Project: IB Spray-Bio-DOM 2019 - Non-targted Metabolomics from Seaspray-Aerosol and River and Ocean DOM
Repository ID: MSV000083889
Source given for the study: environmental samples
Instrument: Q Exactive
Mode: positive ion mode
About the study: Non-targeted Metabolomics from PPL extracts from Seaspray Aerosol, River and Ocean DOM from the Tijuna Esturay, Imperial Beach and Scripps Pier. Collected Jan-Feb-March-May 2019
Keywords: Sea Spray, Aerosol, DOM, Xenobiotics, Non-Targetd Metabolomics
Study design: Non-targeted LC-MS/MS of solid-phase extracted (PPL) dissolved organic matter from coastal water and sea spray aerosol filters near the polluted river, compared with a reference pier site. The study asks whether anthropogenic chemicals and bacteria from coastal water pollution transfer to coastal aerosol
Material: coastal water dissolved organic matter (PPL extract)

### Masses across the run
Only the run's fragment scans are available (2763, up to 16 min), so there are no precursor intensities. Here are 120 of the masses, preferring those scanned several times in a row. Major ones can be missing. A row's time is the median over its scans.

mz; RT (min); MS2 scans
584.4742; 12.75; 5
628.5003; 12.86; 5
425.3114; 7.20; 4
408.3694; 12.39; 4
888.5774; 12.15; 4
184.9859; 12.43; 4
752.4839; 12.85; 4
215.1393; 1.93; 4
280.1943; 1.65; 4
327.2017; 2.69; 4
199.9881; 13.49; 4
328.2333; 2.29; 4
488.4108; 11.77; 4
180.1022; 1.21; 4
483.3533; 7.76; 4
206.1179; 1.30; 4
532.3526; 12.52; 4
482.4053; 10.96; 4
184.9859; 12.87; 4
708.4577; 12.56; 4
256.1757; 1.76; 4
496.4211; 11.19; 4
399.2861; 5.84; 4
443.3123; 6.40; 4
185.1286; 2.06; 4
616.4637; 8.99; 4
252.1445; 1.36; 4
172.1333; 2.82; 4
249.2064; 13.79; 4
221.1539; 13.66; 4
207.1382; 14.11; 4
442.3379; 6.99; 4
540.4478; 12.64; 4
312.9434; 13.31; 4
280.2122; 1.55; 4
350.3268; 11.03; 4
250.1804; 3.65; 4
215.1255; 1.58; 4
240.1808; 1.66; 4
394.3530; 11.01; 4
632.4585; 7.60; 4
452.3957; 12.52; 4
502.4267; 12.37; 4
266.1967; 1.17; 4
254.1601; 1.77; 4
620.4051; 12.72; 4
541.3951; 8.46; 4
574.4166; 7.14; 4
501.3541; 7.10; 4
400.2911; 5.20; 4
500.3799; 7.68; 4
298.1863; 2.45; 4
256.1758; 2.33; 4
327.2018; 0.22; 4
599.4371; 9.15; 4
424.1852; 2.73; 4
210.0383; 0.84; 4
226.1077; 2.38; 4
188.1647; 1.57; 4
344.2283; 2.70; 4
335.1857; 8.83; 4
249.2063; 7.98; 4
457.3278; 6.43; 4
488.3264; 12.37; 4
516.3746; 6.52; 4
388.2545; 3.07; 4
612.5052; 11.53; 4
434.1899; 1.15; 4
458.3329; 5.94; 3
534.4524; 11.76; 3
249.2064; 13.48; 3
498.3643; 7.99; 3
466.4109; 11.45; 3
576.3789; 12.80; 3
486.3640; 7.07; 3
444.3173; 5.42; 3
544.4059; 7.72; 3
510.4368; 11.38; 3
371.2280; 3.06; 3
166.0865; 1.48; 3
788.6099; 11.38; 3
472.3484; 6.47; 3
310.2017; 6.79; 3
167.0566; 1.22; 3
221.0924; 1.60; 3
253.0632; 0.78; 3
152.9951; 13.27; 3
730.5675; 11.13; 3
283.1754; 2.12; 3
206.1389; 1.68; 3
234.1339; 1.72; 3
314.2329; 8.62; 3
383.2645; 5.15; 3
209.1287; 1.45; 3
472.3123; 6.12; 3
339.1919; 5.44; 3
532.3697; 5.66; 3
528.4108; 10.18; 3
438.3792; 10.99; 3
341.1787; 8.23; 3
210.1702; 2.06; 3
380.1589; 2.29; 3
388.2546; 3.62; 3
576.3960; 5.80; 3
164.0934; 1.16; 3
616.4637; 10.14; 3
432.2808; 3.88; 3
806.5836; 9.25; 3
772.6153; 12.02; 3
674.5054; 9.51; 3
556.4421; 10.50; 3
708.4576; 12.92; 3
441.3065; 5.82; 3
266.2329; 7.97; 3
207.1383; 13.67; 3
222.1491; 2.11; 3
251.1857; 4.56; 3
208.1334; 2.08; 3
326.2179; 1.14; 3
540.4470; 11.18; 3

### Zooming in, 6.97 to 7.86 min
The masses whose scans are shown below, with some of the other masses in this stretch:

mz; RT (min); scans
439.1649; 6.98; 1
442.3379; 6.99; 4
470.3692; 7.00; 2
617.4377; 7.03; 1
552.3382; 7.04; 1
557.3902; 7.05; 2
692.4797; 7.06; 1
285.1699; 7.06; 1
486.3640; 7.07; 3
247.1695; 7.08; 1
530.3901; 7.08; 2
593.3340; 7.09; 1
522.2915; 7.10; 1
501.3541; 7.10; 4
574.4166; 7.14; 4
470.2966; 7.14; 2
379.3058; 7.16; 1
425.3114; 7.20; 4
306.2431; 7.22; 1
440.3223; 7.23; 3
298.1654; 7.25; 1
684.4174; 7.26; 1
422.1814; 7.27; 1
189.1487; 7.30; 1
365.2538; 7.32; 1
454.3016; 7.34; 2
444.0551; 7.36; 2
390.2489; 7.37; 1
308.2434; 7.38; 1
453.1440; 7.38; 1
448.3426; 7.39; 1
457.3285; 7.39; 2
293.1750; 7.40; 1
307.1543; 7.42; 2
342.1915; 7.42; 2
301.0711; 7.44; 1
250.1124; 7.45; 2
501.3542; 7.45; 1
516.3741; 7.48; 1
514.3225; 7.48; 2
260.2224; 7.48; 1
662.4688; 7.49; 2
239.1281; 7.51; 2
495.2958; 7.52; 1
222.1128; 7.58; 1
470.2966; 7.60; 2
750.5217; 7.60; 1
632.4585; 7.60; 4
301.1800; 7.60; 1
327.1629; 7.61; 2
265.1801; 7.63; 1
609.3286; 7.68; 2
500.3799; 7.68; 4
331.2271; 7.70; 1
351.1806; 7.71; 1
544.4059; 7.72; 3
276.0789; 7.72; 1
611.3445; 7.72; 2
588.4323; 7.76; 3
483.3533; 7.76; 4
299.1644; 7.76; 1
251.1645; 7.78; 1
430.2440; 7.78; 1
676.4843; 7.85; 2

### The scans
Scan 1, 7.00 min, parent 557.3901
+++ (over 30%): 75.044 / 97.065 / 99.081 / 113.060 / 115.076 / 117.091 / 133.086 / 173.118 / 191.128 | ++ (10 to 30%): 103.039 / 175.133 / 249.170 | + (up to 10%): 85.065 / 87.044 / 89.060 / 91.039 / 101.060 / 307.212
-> C27H57O11+; most likely C27H56O11 as [M+H]+. No structure assigned.
Peak assignments:
- 307.212: C15H31O6+
- 249.170: C12H25O5+
- 191.128: C9H19O4+
- 175.133: C9H19O3+
- 173.118: C9H17O3+
- 117.091: C6H13O2+
- 115.076: C6H11O2+
- 113.060: C6H9O2+
- 103.039: C4H7O3+
- 101.060: C5H9O2+
- 99.081: C6H11O+
- 97.065: C6H9O+
- 91.039: C3H7O3+
- 89.060: C4H9O2+
- 87.044: C4H7O2+
- 85.065: C5H9O+
- 75.044: C3H7O2+

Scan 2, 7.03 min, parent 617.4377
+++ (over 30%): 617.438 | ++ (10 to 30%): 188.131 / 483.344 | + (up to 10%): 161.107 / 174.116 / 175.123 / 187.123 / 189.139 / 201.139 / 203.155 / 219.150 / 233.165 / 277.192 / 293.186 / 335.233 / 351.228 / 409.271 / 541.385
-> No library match. No confident formula. Low-mass fragments fit 161.107 C10H13N2+.

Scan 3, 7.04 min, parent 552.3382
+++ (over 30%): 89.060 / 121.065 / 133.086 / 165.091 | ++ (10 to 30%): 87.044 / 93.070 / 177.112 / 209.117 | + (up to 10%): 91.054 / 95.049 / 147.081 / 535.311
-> Likely OCCOCCOCCOCCOCCOCCOCCOCCOCCOCCOc1ccccc1 (C26H46O11, [M+NH4]+). Class: Phenol ethers.
Peak assignments:
- 535.311: C26H47O11+ loss of NH3
- 209.117: C12H17O3+
- 177.112: C8H17O4+
- 165.091: C10H13O2+
- 147.081: C10H11O+
- 121.065: C8H9O+
- 95.049: C6H7O+
- 93.070: C7H9+
- 91.054: C7H7+
- 89.060: C4H9O2+
- 87.044: C4H7O2+
Possible structures for C26H46O11 [M+NH4]+ (probability):
- OCCOCCOCCOCCOCCOCCOCCOCCOCCOCCOc1ccccc1: 0.74
- other: 0.26

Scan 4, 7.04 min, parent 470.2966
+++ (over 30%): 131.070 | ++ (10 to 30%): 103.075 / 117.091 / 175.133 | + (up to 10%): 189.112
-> C21H44NO10+; most likely C21H40O10 as [M+NH4]+. No structure assigned.
Peak assignments:
- 189.112: C9H17O4+
- 175.133: C9H19O3+
- 131.070: C6H11O3+
- 117.091: C6H13O2+
- 103.075: C5H11O2+

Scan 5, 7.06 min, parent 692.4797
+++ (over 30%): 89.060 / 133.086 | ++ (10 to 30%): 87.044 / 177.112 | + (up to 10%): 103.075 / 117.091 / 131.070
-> Best ion formula, uncertain: C32H70NO14+. Class: Organooxygen compounds.
Peak assignments:
- 177.112: C8H17O4+
- 131.070: C6H11O3+
- 117.091: C6H13O2+
- 103.075: C5H11O2+
- 89.060: C4H9O2+
- 87.044: C4H7O2+
Possible structures for C32H66O14 [M+NH4]+ (probability):
- CC(CO)OCC(C)OCC(C)OCC(C)OCC(C)OCC(C)OCCOCCOCCOCCOCCOCCOCCO (in silico): 0.10
- other: 0.90

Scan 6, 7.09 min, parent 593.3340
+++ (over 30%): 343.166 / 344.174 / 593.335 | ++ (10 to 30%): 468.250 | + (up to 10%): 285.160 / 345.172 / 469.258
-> C33H45N4O6+; most likely C33H44N4O6 as [M+H]+. No structure assigned. Class: Tetrapyrroles and derivatives.
Peak assignments:
- 593.335: precursor
- 468.250: C26H34N3O5+
- 344.174: C19H24N2O4+•
- 343.166: C19H23N2O4+
- 285.160: C17H21N2O2+
Possible structures for C33H44N4O6 [M+H]+ (probability):
- CCC1=C(C)C(Cc2[nH]c(C=C3N=C(CC4NC(=O)C(C)C4CC)C(C)=C3CCC(=O)O)c(CCC(=O)O)c2C)NC1=O (in silico): 0.16
- other: 0.84

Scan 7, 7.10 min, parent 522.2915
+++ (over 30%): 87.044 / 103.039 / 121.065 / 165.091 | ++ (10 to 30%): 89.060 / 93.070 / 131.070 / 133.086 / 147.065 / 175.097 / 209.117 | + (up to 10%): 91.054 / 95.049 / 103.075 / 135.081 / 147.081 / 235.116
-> C24H44NO11+; most likely C24H40O11 as [M+NH4]+. No structure assigned.
Peak assignments:
- 209.117: C12H17O3+
- 175.097: C8H15O4+
- 165.091: C10H13O2+
- 147.081: C10H11O+
- 147.065: C6H11O4+
- 135.081: C9H11O+
- 131.070: C6H11O3+
- 121.065: C8H9O+
- 103.075: C5H11O2+
- 103.039: C4H7O3+
- 95.049: C6H7O+
- 93.070: C7H9+
- 91.054: C7H7+
- 89.060: C4H9O2+
- 87.044: C4H7O2+
Possible structures for C24H40O11 [M+NH4]+ (probability):
- O=C(O)COCCOCCOCCOCCOCCOCCOCCOCCOc1ccccc1: 0.27
- other: 0.73

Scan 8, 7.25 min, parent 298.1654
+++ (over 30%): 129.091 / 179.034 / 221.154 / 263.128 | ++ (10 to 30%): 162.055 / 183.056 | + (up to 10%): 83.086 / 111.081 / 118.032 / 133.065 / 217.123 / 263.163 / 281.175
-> C15H24NO5+; most likely C15H20O5 as [M+NH4]+. No structure assigned.
Peak assignments:
- 263.128: C15H19O4+ loss of H2O + NH3
- 221.154: C14H21O2+ loss of CH3NO3
- 217.123: C14H17O2+
- 162.055: C9H8NO2+
- 133.065: C9H9O+
- 129.091: C7H13O2+
- 111.081: C7H11O+
- 83.086: C6H11+

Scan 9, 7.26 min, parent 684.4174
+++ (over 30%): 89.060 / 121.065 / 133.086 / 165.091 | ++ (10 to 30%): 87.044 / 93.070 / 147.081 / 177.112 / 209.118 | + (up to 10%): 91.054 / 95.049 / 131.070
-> Tentatively OCCOCCOCCOCCOCCOCCOCCOCCOCCOCCOCCOCCOCCOc1ccccc1 (C32H58O14, [M+NH4]+). Class: Phenol ethers.
Peak assignments:
- 209.118: C12H17O3+
- 177.112: C8H17O4+
- 165.091: C10H13O2+
- 147.081: C10H11O+
- 131.070: C6H11O3+
- 121.065: C8H9O+
- 95.049: C6H7O+
- 93.070: C7H9+
- 91.054: C7H7+
- 89.060: C4H9O2+
- 87.044: C4H7O2+
Possible structures for C32H58O14 [M+NH4]+ (probability):
- OCCOCCOCCOCCOCCOCCOCCOCCOCCOCCOCCOCCOCCOc1ccccc1: 0.61
- other: 0.39

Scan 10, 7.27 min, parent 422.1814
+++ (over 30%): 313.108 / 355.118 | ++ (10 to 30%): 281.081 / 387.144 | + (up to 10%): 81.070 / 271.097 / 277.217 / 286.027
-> C21H28NO8+; most likely C21H24O8 as [M+NH4]+. No structure assigned.
Peak assignments:
- 387.144: C21H23O7+ loss of H2O + NH3
- 355.118: C20H19O6+
- 313.108: C18H17O5+
- 271.097: C16H15O4+
- 81.070: C6H9+

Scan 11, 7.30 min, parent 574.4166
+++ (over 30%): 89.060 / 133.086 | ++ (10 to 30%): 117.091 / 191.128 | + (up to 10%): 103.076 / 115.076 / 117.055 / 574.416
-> C27H60NO11+; most likely C27H56O11 as [M+NH4]+. No structure assigned. Class: Organooxygen compounds.
Peak assignments:
- 574.416: precursor
- 191.128: C9H19O4+
- 117.091: C6H13O2+
- 117.055: C5H9O3+
- 115.076: C6H11O2+
- 103.076: C5H11O2+
- 89.060: C4H9O2+
Possible structures for C27H56O11 [M+NH4]+ (probability):
- CC(CO)OCC(C)OCC(C)OCC(C)OCC(C)OCC(C)OCC(C)OCCOCCOCCO (in silico): 0.14
- other: 0.86

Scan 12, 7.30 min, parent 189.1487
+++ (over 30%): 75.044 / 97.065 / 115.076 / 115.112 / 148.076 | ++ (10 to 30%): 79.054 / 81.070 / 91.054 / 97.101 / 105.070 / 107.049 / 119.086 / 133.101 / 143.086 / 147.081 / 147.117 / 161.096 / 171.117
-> C10H21O3+; most likely C10H20O3 as [M+H]+. No structure assigned.
Peak assignments:
- 119.086: C9H11+
- 115.112: C7H15O+ loss of C3H6O2
- 115.076: C6H11O2+ loss of C4H10O
- 105.070: C8H9+
- 97.101: C7H13+ loss of C3H8O3
- 97.065: C6H9O+
- 91.054: C7H7+
- 81.070: C6H9+
- 79.054: C6H7+
- 75.044: C3H7O2+

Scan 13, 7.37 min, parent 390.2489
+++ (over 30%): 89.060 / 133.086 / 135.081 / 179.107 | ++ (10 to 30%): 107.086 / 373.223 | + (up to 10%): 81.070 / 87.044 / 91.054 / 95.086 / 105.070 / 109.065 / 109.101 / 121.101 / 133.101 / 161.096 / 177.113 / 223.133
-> C19H36NO7+; most likely C19H32O7 as [M+NH4]+. No structure assigned.
Peak assignments:
- 373.223: C19H33O7+ loss of NH3
- 179.107: C11H15O2+
- 177.113: C8H17O4+
- 161.096: C11H13O+
- 135.081: C9H11O+
- 121.101: C9H13+
- 109.101: C8H13+
- 109.065: C7H9O+
- 107.086: C8H11+
- 105.070: C8H9+
- 95.086: C7H11+
- 91.054: C7H7+
- 89.060: C4H9O2+
- 87.044: C4H7O2+
- 81.070: C6H9+
Possible structures for C19H32O7 [M+NH4]+ (probability):
- Cc1ccc(OCCOCCOCCOCCOCCOCCO)cc1 (in silico): 0.10
- Cc1cccc(OCCOCCOCCOCCOCCOCCO)c1 (in silico): 0.03
- other: 0.87

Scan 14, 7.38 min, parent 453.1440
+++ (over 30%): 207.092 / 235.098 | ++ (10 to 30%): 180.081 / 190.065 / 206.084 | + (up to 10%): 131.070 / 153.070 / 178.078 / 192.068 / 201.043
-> Composition C22H22ClN6O3+; not identified further.
Peak assignments:
- 235.098: C14H11N4+
- 207.092: C14H11N2+
- 206.084: C14H10N2+•
- 201.043: C8H10ClN2O2+
- 190.065: C14H8N+
- 180.081: C13H10N+
- 153.070: C12H9+
- 131.070: C6H11O3+

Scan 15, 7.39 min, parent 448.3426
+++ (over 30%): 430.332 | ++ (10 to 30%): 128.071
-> Composition C27H46NO4+; not identified further. Class: Steroids and steroid derivatives.
Peak assignments:
- 430.332: C27H44NO3+ loss of H2O
- 128.071: C6H10NO2+

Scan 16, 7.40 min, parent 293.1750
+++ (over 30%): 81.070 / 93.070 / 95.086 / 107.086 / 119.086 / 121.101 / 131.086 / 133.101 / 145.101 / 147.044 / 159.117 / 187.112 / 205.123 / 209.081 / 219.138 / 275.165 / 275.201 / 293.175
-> Composition C17H25O4+; not identified further.
Peak assignments:
- 293.175: precursor
- 275.165: C17H23O3+ loss of H2O
- 219.138: C14H19O2+ loss of C3H6O2
- 209.081: C11H13O4+ loss of C6H12
- 205.123: C13H17O2+ loss of C4H8O2
- 187.112: C13H15O+
- 159.117: C12H15+
- 147.044: C9H7O2+
- 145.101: C11H13+
- 131.086: C10H11+
- 121.101: C9H13+
- 119.086: C9H11+
- 107.086: C8H11+
- 95.086: C7H11+
- 93.070: C7H9+
- 81.070: C6H9+

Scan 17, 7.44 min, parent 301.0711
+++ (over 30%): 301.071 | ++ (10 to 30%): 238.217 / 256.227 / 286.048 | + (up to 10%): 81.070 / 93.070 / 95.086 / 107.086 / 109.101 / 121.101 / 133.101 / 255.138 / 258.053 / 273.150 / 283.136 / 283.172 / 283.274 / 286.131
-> Composition C16H13O6+; not identified further. Class: Flavonoids.
Peak assignments:
- 301.071: precursor
- 286.048: C15H10O6+•
- 258.053: C14H10O5+•

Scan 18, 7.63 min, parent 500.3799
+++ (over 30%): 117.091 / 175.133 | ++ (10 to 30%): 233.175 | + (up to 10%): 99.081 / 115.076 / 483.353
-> Likely PPG (8), CC(O)COC(C)COC(C)COC(C)COC(C)COC(C)COC(C)COC(C)CO (C24H50O9, [M+NH4]+). Class: Organooxygen compounds.
Peak assignments:
- 483.353: C24H51O9+ loss of NH3
- 233.175: C12H25O4+
- 175.133: C9H19O3+
- 117.091: C6H13O2+
- 115.076: C6H11O2+
- 99.081: C6H11O+
Possible structures for C24H50O9 [M+NH4]+ (probability):
- PPG (8), CC(O)COC(C)COC(C)COC(C)COC(C)COC(C)COC(C)COC(C)CO: 0.77
- OCCCOCCCOCCCOCCCOCCCOCCCOCCCOCCCO: 0.05
- CC(O)COC(C)COC(C)COC(C)COCC(C)OCC(C)OCC(C)OCC(C)O: 0.04
- other: 0.14

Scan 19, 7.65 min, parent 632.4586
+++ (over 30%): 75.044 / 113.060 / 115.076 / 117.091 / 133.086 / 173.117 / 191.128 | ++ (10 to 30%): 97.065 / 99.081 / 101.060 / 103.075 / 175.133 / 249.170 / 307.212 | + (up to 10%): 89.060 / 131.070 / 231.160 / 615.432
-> [M+NH4]+ of C30H62O12; a weak lead is CC(O)COC(C)COC(C)COC(COCC(C)OCC(C)OC(C)CO)COCC(C)OCC(C)OC(C)CO or something close to it.
Peak assignments:
- 615.432: C30H63O12+ loss of NH3
- 307.212: C15H31O6+
- 249.170: C12H25O5+
- 231.160: C12H23O4+
- 191.128: C9H19O4+
- 175.133: C9H19O3+
- 173.117: C9H17O3+
- 131.070: C6H11O3+
- 117.091: C6H13O2+
- 115.076: C6H11O2+
- 113.060: C6H9O2+
- 103.075: C5H11O2+
- 101.060: C5H9O2+
- 99.081: C6H11O+
- 97.065: C6H9O+
- 89.060: C4H9O2+
- 75.044: C3H7O2+

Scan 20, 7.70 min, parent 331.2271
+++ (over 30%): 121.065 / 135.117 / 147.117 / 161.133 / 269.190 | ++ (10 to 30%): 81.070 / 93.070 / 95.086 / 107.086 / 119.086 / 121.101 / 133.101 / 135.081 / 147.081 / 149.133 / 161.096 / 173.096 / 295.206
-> C21H31O3+; most likely C21H30O3 as [M+H]+. No structure assigned. Class: Steroids and steroid derivatives.
Peak assignments:
- 295.206: C21H27O+ loss of 2 H2O
- 269.190: C19H25O+ loss of C2H6O2
- 173.096: C12H13O+
- 161.133: C12H17+
- 161.096: C11H13O+
- 149.133: C11H17+
- 147.117: C11H15+
- 147.081: C10H11O+
- 135.117: C10H15+
- 135.081: C9H11O+
- 121.101: C9H13+
- 121.065: C8H9O+
- 119.086: C9H11+
- 107.086: C8H11+
- 95.086: C7H11+
- 93.070: C7H9+
- 81.070: C6H9+
Possible structures for C21H30O3 [M+H]+ (probability):
- CC(O)(O)C1CCC2C3CC=C4CC(=O)C=CC4(C)C3CCC21C: 0.05
- CC(O)C1(O)CCC2C3CCC4=CC(=O)C=CC4(C)C3CCC21C (in silico): 0.03
- COc1ccc2c(c1)CCC1C2CCC2(C)C1CCC2(O)C(C)O: 0.03
- other: 0.89

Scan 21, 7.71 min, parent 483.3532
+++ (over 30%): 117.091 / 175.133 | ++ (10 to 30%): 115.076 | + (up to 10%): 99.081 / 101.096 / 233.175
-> Elutes with scan 18, and together they fit one molecule, C24H50O9, as [M+NH4]+ there and [M+H]+ here. Tentatively PPG (8), CC(O)COC(C)COC(C)COC(C)COC(C)COC(C)COC(C)COC(C)CO (C24H50O9, [M+H]+).
Peak assignments:
- 233.175: C12H25O4+
- 175.133: C9H19O3+
- 117.091: C6H13O2+
- 115.076: C6H11O2+
- 101.096: C6H13O+
- 99.081: C6H11O+
Possible structures for C24H50O9 [M+H]+ (probability):
- PPG (8), CC(O)COC(C)COC(C)COC(C)COC(C)COC(C)COC(C)COC(C)CO: 0.63
- CC(O)COC(C)COC(C)COC(C)COCC(C)OCC(C)OCC(C)OCC(C)O: 0.06
- OCCCOCCCOCCCOCCCOCCCOCCCOCCCOCCCO: 0.06
- other: 0.25

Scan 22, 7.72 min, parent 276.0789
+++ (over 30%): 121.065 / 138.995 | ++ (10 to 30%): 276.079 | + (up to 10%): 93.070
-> Composition C15H15ClNO2+; not identified further.
Peak assignments:
- 276.079: precursor
- 138.995: C7H4ClO+
- 121.065: C8H9O+
- 93.070: C7H9+

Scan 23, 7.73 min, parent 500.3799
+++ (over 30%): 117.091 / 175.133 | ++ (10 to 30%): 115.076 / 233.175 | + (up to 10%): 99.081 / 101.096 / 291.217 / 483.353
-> Likely PPG (8), CC(O)COC(C)COC(C)COC(C)COC(C)COC(C)COC(C)COC(C)CO (C24H50O9, [M+NH4]+). Class: Organooxygen compounds.
Peak assignments:
- 483.353: C24H51O9+ loss of NH3
- 233.175: C12H25O4+
- 175.133: C9H19O3+
- 117.091: C6H13O2+
- 115.076: C6H11O2+
- 101.096: C6H13O+
- 99.081: C6H11O+
Possible structures for C24H50O9 [M+NH4]+ (probability):
- PPG (8), CC(O)COC(C)COC(C)COC(C)COC(C)COC(C)COC(C)COC(C)CO: 0.77
- OCCCOCCCOCCCOCCCOCCCOCCCOCCCOCCCO: 0.05
- CC(O)COC(C)COC(C)COC(C)COCC(C)OCC(C)OCC(C)OCC(C)O: 0.04
- other: 0.14

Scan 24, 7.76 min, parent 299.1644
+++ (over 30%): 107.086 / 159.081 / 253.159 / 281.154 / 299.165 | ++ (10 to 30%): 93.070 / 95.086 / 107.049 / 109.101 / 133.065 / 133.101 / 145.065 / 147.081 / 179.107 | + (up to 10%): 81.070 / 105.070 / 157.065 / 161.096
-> Composition C19H23O3+; not identified further. Class: Steroids and steroid derivatives.
Peak assignments:
- 299.165: precursor
- 281.154: C19H21O2+ loss of H2O
- 253.159: C18H21O+ loss of CH2O2
- 179.107: C11H15O2+
- 161.096: C11H13O+
- 159.081: C11H11O+
- 157.065: C11H9O+
- 147.081: C10H11O+
- 145.065: C10H9O+
- 133.065: C9H9O+
- 109.101: C8H13+
- 107.086: C8H11+
- 107.049: C7H7O+
- 105.070: C8H9+
- 95.086: C7H11+
- 93.070: C7H9+
- 81.070: C6H9+
Possible structures for C19H22O3 [M+H]+ (probability):
- CC12CCC3c4ccc(O)cc4CCC3C1CC=C2C(=O)O: 0.09
- CC12C=CC(=O)C=C1C1CC1C1C2CCC2(C)C(=O)OCC12: 0.04
- other: 0.87

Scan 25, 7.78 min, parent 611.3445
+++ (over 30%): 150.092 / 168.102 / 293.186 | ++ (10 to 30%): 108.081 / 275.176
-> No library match. Formula candidates: C33H47N4O7+, score 0.33. Low-mass fragments fit 168.102 C9H14NO2+, 150.092 C9H12NO+, 108.081 C7H10N+.

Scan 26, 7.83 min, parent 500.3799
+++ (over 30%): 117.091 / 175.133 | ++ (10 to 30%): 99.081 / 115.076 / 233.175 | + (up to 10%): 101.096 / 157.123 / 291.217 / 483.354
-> Likely PPG (8), CC(O)COC(C)COC(C)COC(C)COC(C)COC(C)COC(C)COC(C)CO (C24H50O9, [M+NH4]+). Class: Organooxygen compounds.
Peak assignments:
- 483.354: C24H51O9+ loss of NH3
- 233.175: C12H25O4+
- 175.133: C9H19O3+
- 157.123: C9H17O2+
- 117.091: C6H13O2+
- 115.076: C6H11O2+
- 101.096: C6H13O+
- 99.081: C6H11O+
Possible structures for C24H50O9 [M+NH4]+ (probability):
- PPG (8), CC(O)COC(C)COC(C)COC(C)COC(C)COC(C)COC(C)COC(C)CO: 0.76
- OCCCOCCCOCCCOCCCOCCCOCCCOCCCOCCCO: 0.05
- CC(O)COC(C)COC(C)COC(C)COCC(C)OCC(C)OCC(C)OCC(C)O: 0.04
- other: 0.15

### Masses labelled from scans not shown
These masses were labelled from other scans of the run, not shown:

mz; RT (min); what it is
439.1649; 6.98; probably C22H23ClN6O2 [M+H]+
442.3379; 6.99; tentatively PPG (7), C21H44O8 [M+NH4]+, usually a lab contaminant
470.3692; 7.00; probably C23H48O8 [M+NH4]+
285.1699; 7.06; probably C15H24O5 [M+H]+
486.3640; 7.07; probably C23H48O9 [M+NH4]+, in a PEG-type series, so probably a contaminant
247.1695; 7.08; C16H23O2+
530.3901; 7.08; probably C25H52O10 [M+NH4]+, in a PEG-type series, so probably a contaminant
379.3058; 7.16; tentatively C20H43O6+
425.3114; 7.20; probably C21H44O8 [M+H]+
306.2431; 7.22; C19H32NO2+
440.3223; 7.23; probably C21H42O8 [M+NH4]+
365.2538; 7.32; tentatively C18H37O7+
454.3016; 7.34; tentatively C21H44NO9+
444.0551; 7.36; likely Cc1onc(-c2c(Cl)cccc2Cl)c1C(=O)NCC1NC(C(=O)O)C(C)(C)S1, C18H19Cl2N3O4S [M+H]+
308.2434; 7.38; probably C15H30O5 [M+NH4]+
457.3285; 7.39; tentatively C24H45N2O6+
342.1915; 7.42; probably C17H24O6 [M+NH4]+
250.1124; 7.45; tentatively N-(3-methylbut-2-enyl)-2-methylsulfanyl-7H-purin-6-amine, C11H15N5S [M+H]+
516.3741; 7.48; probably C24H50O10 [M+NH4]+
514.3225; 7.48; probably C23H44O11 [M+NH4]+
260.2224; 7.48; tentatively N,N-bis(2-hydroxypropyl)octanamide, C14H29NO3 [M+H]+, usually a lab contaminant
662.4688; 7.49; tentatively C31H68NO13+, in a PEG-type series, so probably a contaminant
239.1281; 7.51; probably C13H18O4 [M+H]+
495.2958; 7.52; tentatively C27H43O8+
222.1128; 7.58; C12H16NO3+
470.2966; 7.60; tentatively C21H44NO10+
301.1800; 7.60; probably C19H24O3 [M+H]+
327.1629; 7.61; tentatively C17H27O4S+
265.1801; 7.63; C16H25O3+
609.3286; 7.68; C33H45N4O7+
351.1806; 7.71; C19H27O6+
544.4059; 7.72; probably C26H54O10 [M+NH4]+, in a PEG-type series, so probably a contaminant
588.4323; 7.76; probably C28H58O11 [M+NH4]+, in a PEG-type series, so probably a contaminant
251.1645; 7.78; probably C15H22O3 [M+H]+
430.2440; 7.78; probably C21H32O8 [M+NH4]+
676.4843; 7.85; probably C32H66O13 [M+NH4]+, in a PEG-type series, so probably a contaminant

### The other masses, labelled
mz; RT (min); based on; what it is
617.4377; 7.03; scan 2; not assigned
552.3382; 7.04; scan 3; likely OCCOCCOCCOCCOCCOCCOCCOCCOCCOCCOc1ccccc1, C26H46O11 [M+NH4]+, usually a lab contaminant
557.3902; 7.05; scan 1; probably C27H56O11 [M+H]+
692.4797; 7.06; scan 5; tentatively C32H70NO14+, in a PEG-type series, so probably a contaminant
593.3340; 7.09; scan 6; probably C33H44N4O6 [M+H]+
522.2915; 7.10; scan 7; probably C24H40O11 [M+NH4]+
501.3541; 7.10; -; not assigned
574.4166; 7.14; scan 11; probably C27H56O11 [M+NH4]+, in a PEG-type series, so probably a contaminant
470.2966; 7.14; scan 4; probably C21H40O10 [M+NH4]+
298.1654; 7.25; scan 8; probably C15H20O5 [M+NH4]+
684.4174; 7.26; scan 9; tentatively OCCOCCOCCOCCOCCOCCOCCOCCOCCOCCOCCOCCOCCOc1ccccc1, C32H58O14 [M+NH4]+, usually a lab contaminant
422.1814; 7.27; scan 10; probably C21H24O8 [M+NH4]+
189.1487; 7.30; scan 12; probably C10H20O3 [M+H]+
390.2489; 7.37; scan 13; probably C19H32O7 [M+NH4]+
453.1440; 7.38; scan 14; C22H22ClN6O3+
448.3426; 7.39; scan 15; C27H46NO4+
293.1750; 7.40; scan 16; C17H25O4+
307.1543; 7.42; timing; probably [M+H-H2O]+ of the molecule that gives 342.1915 (C17H24O6)
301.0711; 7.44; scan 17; C16H13O6+
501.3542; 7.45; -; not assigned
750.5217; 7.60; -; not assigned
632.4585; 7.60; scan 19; tentatively CC(O)COC(C)COC(C)COC(COCC(C)OCC(C)OC(C)CO)COCC(C)OCC(C)OC(C)CO or an isomer, C30H62O12 [M+NH4]+, usually a lab contaminant
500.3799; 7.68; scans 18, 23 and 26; likely PPG (8), C24H50O9 [M+NH4]+, usually a lab contaminant
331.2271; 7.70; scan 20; probably C21H30O3 [M+H]+
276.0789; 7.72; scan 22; C15H15ClNO2+
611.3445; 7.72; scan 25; not assigned
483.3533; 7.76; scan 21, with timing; probably [M+H]+ of the molecule that gives 500.3799 (likely PPG (8)), usually a lab contaminant
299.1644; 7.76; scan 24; C19H23O3+

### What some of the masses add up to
- At 7.42 min, 2 masses probably come from one molecule, C17H24O6: 342.1915 [M+NH4]+ and 307.1543 [M+H-H2O]+.
- At 7.68 min, 2 masses probably come from one molecule, likely PPG (8) (C24H50O9), usually a lab contaminant: 500.3799 [M+NH4]+ and 483.3533 [M+H]+.